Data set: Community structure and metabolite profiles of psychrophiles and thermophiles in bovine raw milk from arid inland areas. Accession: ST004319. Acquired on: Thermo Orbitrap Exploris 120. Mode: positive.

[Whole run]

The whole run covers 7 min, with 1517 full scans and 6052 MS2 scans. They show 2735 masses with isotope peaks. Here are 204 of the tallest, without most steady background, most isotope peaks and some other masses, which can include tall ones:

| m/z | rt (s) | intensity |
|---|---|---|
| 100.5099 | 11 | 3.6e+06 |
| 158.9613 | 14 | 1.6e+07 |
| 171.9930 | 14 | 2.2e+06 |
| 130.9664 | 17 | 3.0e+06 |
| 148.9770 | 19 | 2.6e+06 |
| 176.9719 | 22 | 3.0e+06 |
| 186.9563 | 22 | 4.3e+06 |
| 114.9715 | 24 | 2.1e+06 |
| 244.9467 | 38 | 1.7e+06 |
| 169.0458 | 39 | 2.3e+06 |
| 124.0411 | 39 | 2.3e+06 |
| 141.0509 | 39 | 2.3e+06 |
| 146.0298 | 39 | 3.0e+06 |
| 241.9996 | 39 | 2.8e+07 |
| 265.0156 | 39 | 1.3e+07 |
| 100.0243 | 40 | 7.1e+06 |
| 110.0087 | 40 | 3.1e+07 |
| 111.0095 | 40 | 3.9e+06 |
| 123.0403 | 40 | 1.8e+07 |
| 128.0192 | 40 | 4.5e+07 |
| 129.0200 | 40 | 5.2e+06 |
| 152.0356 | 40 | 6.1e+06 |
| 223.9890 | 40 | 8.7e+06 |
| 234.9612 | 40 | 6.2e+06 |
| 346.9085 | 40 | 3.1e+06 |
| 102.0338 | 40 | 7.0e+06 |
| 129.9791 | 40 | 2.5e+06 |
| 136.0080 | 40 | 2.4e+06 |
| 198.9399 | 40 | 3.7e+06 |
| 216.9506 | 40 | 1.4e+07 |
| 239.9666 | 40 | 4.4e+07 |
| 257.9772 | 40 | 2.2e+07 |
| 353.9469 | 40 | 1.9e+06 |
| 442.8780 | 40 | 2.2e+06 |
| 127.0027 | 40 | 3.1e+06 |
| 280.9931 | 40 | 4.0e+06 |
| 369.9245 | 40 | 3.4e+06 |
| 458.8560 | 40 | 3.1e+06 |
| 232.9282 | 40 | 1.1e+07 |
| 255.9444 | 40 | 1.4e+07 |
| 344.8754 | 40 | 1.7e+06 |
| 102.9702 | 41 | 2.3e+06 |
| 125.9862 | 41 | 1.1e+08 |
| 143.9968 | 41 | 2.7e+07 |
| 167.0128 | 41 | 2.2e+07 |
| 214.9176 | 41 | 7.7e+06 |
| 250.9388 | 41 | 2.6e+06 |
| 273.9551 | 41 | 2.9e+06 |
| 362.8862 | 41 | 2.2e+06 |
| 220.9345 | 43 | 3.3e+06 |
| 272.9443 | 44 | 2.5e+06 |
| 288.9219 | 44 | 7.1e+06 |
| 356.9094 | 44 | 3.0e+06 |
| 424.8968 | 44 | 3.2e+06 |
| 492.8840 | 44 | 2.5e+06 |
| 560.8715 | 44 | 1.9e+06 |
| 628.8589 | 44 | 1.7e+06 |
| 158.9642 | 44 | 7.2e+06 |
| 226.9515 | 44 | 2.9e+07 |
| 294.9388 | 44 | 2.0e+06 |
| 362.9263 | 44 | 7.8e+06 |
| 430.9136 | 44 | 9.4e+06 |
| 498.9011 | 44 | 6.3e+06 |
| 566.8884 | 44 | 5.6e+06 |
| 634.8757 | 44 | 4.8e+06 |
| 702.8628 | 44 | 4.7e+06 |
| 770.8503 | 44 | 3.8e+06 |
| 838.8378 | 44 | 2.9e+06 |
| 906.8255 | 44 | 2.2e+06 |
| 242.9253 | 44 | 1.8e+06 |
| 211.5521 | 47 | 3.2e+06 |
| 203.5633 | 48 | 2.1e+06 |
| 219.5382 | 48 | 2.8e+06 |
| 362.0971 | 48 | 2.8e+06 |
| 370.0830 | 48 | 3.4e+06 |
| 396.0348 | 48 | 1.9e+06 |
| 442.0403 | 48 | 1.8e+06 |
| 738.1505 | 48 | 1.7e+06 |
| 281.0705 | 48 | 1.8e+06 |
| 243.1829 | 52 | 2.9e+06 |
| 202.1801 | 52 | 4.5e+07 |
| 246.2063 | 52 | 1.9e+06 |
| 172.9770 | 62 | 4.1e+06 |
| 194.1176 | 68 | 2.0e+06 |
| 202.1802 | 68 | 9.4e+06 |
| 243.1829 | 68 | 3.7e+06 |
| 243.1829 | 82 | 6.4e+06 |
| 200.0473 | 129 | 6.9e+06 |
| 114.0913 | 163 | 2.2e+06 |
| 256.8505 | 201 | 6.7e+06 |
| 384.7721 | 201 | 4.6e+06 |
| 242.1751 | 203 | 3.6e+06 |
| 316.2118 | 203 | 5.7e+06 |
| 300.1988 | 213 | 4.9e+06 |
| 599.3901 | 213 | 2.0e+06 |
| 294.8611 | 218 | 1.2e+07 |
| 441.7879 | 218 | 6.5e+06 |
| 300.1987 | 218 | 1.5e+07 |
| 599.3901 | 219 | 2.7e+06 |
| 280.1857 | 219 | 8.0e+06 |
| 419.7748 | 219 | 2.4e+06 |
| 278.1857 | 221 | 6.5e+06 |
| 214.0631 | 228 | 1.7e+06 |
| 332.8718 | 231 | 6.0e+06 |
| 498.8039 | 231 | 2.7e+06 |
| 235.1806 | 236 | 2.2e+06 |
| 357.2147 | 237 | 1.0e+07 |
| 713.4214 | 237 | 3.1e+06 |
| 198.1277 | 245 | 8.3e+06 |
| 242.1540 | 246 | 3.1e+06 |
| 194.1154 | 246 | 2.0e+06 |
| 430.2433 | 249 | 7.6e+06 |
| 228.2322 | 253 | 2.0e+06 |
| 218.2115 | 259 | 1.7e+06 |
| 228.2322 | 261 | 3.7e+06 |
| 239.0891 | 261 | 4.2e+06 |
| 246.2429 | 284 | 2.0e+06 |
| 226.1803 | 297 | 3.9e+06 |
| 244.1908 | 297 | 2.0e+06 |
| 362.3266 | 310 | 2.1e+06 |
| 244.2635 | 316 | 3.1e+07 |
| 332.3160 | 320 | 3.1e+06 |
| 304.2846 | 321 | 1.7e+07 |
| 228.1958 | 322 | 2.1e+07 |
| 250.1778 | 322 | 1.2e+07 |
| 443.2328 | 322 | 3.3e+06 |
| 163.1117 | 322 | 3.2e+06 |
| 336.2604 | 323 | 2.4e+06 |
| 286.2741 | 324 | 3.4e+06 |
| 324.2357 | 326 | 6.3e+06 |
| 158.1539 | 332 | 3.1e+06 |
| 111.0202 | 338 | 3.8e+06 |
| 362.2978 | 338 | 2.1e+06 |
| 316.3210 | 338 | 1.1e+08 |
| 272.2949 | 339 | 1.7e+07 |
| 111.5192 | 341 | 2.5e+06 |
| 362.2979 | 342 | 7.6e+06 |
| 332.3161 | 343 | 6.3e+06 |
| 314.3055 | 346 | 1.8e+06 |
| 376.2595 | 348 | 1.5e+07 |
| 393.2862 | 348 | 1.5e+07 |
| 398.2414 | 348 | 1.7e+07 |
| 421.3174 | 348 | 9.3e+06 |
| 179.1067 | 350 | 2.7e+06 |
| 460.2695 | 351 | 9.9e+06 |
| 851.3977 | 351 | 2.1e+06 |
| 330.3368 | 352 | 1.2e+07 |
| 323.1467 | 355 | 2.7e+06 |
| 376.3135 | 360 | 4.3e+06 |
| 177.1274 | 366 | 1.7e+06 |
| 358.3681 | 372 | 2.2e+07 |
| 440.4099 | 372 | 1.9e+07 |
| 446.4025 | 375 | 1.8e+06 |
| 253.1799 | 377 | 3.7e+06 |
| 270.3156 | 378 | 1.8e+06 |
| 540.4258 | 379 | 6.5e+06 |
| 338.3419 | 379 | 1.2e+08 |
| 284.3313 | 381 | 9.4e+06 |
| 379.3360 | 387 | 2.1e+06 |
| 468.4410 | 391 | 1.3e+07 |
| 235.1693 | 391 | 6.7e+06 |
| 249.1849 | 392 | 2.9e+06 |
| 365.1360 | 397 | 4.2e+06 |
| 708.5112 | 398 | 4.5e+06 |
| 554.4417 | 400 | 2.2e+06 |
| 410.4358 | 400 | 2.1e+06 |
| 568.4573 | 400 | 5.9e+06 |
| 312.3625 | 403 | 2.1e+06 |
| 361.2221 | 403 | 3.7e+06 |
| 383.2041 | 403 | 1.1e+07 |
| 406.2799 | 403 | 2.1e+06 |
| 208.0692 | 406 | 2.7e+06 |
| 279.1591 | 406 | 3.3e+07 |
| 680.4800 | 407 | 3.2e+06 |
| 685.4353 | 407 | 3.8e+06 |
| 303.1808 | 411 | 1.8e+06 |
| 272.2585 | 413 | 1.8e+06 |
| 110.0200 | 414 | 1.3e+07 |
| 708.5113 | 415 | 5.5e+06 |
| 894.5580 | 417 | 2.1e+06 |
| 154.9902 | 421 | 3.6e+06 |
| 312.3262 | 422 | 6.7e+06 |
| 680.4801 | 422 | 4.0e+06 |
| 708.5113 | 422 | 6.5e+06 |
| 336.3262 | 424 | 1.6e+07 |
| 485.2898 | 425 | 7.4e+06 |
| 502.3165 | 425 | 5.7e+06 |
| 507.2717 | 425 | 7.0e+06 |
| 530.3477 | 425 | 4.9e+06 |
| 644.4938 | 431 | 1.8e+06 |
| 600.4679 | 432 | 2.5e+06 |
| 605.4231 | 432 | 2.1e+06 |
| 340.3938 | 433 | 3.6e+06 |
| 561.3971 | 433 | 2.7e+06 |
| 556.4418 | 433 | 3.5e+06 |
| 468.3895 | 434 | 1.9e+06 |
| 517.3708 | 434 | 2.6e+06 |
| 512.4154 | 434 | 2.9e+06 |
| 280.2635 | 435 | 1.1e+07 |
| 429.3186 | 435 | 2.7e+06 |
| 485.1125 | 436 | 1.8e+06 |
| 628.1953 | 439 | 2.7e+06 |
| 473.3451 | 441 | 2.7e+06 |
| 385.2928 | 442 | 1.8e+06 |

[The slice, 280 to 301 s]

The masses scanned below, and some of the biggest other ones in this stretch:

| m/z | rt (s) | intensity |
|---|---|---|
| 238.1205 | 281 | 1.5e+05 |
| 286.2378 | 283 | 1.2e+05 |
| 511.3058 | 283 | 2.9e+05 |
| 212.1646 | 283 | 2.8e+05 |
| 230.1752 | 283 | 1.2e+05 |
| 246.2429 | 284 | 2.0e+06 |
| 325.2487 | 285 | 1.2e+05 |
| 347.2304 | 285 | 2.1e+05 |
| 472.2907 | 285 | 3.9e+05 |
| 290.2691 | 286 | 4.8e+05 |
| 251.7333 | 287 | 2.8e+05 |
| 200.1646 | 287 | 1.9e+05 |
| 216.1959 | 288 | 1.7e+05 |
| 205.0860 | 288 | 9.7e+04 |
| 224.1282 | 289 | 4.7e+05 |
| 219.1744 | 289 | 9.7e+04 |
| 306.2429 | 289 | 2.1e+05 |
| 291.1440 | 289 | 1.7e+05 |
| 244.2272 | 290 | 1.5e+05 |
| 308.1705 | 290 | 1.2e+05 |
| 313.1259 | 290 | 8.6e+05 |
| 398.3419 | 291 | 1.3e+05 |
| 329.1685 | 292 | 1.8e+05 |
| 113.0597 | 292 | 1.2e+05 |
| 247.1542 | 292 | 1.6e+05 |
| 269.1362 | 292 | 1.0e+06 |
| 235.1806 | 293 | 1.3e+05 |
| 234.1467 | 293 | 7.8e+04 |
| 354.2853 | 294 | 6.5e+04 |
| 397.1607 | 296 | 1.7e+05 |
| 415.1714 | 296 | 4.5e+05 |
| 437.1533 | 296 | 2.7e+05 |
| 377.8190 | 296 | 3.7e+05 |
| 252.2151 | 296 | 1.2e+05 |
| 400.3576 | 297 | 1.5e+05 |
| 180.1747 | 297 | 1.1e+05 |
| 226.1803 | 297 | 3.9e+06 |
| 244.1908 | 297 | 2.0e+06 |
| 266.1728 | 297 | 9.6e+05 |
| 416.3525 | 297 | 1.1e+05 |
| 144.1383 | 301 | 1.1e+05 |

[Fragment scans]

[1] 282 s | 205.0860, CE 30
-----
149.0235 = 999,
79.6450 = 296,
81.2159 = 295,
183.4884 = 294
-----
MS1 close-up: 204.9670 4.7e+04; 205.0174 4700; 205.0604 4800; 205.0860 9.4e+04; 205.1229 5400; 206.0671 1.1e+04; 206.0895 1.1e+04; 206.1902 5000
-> The ion is C12H13O3+. A better scan would help confirm this.
Peaks:
  149.0235: C8H5O3+ loss of C4H8
Ranked candidates for C12H14O4 [M+H-H2O]+:
  Monobutyl phthalate, CCCCOC(=O)c1ccccc1C(=O)O (13%)
  none of these (87%)

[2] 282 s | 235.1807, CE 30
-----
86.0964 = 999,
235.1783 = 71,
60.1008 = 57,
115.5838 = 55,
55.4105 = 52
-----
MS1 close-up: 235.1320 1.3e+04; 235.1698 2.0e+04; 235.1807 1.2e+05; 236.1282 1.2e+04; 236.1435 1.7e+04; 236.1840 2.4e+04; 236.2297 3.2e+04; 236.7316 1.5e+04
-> Likely formula C14H22N2O ([M+H]+, ion C14H23N2O+). A better scan would help confirm this.
Peaks:
  86.0964: C5H12N+ loss of C9H11NO
  235.1783: precursor

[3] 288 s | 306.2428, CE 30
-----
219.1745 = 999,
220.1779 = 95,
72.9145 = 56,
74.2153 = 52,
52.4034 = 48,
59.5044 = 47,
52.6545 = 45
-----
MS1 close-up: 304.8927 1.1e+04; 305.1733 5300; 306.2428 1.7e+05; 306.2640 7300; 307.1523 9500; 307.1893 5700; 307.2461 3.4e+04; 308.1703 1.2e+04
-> The ion is C19H32NO2+.
Peaks:
  219.1745: C15H23O+ loss of C4H9NO

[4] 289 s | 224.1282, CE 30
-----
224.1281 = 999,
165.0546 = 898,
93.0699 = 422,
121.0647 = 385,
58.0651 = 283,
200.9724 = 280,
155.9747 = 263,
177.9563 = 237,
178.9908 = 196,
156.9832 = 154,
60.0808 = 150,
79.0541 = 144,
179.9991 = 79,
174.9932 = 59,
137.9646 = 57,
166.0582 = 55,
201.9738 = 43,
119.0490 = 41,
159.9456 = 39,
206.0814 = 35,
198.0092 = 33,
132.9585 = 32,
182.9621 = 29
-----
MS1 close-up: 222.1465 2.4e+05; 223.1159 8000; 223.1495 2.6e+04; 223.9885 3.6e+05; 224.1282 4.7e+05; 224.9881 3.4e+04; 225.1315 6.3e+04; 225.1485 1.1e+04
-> The ion is C12H18NO3+.
Peaks:
  58.0651: C3H8N+ loss of C9H10O3
  60.0808: C3H10N+ loss of C9H8O3
  79.0541: C6H7+ loss of C6H11NO3
  93.0699: C7H9+ loss of C5H9NO3
  119.0490: C8H7O+ loss of C4H11NO2
  121.0647: C8H9O+ loss of C4H9NO2
  165.0546: C9H9O3+ loss of C3H9N
  224.1281: precursor

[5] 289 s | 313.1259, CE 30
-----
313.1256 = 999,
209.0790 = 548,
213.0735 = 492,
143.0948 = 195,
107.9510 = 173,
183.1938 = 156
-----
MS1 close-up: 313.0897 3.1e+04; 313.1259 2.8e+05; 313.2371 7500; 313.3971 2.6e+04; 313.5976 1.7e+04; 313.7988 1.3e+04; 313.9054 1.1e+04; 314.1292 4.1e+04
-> Ion formula probably C13H22NaO7+.
Peaks:
  209.0790: C9H14NaO4+ loss of C4H8O3
  213.0735: C8H14NaO5+ loss of C5H8O2
  313.1256: precursor
Ranked candidates for C13H22O7 [M+Na]+:
  COC(=O)CC(C)OC(=O)CC(C)OC(=O)CC(C)O (41%)
  none of these (59%)

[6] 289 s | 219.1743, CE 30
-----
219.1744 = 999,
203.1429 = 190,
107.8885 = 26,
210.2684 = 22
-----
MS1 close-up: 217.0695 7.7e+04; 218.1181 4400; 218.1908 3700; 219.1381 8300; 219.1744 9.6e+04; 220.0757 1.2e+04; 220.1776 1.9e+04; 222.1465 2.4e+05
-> The ion is C15H23O+.
Peaks:
  203.1429: C14H19O+ loss of CH4
  219.1744: precursor

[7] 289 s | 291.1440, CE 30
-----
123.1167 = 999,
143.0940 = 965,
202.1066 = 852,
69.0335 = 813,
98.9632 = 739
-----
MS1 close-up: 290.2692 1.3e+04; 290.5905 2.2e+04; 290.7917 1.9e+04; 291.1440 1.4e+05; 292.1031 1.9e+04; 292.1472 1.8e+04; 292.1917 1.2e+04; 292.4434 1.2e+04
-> Comes out with scan 5, and together they fit one molecule, C13H22O7, as [M+Na]+ there and [M+H]+ here. The ion is then C13H23O7+.

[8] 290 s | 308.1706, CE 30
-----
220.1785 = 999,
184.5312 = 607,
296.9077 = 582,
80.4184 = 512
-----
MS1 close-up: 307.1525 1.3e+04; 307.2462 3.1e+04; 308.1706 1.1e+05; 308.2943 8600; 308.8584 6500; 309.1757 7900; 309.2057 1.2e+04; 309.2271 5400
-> Comes out with scan 5, and the two masses fit one molecule, C13H22O7, as [M+Na]+ there and [M+NH4]+ here. The ion is then C13H26NO7+.

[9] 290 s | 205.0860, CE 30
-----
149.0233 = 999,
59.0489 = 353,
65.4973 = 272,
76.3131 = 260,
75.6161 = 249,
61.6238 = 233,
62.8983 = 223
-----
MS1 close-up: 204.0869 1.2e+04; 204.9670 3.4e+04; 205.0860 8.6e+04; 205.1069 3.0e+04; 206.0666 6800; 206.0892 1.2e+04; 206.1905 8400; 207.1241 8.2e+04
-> The ion is C12H13O3+.
Peaks:
  59.0489: C3H7O+ loss of C9H6O2
  149.0233: C8H5O3+ loss of C4H8
Ranked candidates for C12H14O4 [M+H-H2O]+:
  Monobutyl phthalate, CCCCOC(=O)c1ccccc1C(=O)O (14%)
  none of these (86%)

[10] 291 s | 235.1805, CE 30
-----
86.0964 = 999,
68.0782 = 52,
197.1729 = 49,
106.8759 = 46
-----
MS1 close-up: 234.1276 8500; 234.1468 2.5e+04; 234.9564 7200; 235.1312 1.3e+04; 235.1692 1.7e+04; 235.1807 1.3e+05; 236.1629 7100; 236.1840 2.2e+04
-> Likely formula C14H22N2O ([M+H]+, ion C14H23N2O+).
Peaks:
  86.0964: C5H12N+ loss of C9H11NO

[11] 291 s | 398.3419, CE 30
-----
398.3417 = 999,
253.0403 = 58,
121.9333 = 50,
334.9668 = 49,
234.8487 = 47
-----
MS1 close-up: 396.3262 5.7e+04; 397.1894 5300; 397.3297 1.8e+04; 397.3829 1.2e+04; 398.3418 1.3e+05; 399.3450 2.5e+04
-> Ion formula probably C27H44NO+. Another ion of the same compound would help confirm this.

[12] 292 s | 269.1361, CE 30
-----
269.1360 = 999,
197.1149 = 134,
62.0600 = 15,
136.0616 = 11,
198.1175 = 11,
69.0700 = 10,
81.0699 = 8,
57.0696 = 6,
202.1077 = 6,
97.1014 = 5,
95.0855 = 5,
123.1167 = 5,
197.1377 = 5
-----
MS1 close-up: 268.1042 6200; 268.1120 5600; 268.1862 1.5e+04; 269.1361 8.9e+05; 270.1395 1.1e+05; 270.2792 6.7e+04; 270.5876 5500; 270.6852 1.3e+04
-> Ion formula probably C12H22NaO5+.
Peaks:
  57.0696: C4H9+
  69.0700: C5H9+
  81.0699: C6H9+ loss of C6H13NaO5
  97.1014: C7H13+ loss of C5H9NaO5
  197.1149: C9H18NaO3+ loss of C3H4O2
  269.1360: precursor

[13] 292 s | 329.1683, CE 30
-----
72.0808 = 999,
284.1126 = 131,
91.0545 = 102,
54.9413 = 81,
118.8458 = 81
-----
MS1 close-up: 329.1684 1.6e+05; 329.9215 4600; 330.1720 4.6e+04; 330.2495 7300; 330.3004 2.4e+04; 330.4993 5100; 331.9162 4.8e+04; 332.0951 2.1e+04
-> Likely formula C19H24N2OS ([M+H]+, ion C19H25N2OS+).
Peaks:
  72.0808: C4H10N+
  91.0545: C7H7+

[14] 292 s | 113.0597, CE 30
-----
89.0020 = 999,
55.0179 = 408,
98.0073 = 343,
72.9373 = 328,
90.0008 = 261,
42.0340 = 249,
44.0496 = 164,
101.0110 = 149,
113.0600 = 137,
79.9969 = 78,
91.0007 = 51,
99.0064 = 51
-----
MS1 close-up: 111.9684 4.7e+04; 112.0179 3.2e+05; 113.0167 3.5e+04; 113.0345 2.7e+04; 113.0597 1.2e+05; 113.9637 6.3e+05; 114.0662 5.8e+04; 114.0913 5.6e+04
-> Fragments with one fitting formula: 55.0179 C3H3O+, 44.0496 C2H6N+, 42.0340 C2H4N+.

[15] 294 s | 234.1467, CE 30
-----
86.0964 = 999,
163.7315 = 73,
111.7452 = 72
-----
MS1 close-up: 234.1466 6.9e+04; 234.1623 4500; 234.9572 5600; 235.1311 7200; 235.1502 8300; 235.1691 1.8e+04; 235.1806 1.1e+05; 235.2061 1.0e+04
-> The ion is C12H21NNaO2+. Another ion of the same compound would help confirm this.
Peaks:
  86.0964: C5H12N+ loss of C7H9NaO2

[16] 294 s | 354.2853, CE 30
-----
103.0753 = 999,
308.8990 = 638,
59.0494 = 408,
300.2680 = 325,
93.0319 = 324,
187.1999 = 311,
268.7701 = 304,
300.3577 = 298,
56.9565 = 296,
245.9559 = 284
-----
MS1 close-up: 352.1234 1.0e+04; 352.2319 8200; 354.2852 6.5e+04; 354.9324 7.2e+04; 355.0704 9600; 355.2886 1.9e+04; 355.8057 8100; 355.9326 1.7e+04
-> Ion formula probably C17H40NO6+. A better scan would help confirm this. Much of the strong signal is not assigned to this ion. The spectrum may be mixed.

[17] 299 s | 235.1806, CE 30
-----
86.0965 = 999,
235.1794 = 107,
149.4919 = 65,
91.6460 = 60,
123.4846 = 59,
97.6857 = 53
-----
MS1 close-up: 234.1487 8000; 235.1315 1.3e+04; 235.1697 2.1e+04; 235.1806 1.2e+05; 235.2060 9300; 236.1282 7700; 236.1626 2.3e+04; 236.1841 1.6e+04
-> Likely formula C14H22N2O ([M+H]+, ion C14H23N2O+). A better scan would help confirm this.
Peaks:
  86.0965: C5H12N+ loss of C9H11NO
  235.1794: precursor

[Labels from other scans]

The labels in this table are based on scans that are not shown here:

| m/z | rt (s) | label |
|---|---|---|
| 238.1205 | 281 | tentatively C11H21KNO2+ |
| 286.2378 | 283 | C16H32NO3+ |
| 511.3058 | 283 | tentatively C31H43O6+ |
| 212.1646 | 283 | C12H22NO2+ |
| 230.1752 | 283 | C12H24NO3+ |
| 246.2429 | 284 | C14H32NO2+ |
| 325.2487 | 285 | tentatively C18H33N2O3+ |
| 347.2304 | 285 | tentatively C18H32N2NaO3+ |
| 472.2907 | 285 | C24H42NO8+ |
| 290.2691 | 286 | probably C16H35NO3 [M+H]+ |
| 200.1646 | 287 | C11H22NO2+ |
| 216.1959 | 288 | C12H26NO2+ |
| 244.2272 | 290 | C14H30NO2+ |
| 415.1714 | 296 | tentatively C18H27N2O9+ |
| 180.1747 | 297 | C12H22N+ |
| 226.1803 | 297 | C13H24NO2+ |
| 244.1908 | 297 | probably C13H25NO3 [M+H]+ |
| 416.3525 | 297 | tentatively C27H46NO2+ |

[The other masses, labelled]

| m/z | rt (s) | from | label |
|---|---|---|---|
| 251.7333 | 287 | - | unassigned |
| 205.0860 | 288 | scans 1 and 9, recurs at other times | probably C12H13O3+ (perhaps background, or a peak's tail) |
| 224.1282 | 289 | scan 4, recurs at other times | C12H18NO3+ (perhaps background, or a peak's tail) |
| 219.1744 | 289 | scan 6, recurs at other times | C15H23O+ (perhaps background, or a peak's tail) |
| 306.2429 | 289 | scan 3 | C19H32NO2+ |
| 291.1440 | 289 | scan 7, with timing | probably [M+H]+ of the molecule that gives 313.1259 (tentatively C13H22O7) |
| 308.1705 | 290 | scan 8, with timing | probably [M+NH4]+ of the molecule that gives 313.1259 (tentatively C13H22O7) |
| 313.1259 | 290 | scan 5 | tentatively C13H22NaO7+, which with 291.1440 and 308.1705 fits [M+Na]+ of C13H22O7 |
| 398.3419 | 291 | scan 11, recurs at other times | tentatively C27H44NO+ (perhaps background, or a peak's tail) |
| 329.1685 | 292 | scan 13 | probably C19H24N2OS [M+H]+ |
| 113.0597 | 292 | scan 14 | unassigned |
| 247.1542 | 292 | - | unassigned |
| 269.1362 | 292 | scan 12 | tentatively C12H22NaO5+ |
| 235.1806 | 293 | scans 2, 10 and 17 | probably C14H22N2O [M+H]+ |
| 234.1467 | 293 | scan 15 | probably C12H21NNaO2+ |
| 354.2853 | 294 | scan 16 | tentatively C17H40NO6+ (the spectrum may be mixed) |
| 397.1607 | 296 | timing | probably [M+H-H2O]+ of the molecule that gives 415.1714 (tentatively C18H26N2O9) |
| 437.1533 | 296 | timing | probably [M+Na]+ of the molecule that gives 415.1714 (tentatively C18H26N2O9) |
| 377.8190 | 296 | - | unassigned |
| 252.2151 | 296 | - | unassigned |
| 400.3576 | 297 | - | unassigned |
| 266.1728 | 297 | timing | probably [M+Na]+ of the molecule that gives 244.1908 (C13H25NO3) |
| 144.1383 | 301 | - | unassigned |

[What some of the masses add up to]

- At 290 s, 3 masses probably come from one molecule, C13H22O7: 313.1259 [M+Na]+, 291.1440 [M+H]+ and 308.1705 [M+NH4]+.
- At 296 s, 3 masses probably come from one molecule, C18H26N2O9: 415.1714 [M+H]+, 437.1533 [M+Na]+ and 397.1607 [M+H-H2O]+.
- At 297 s, 2 masses probably come from one molecule, C13H25NO3: 244.1908 [M+H]+ and 266.1728 [M+Na]+.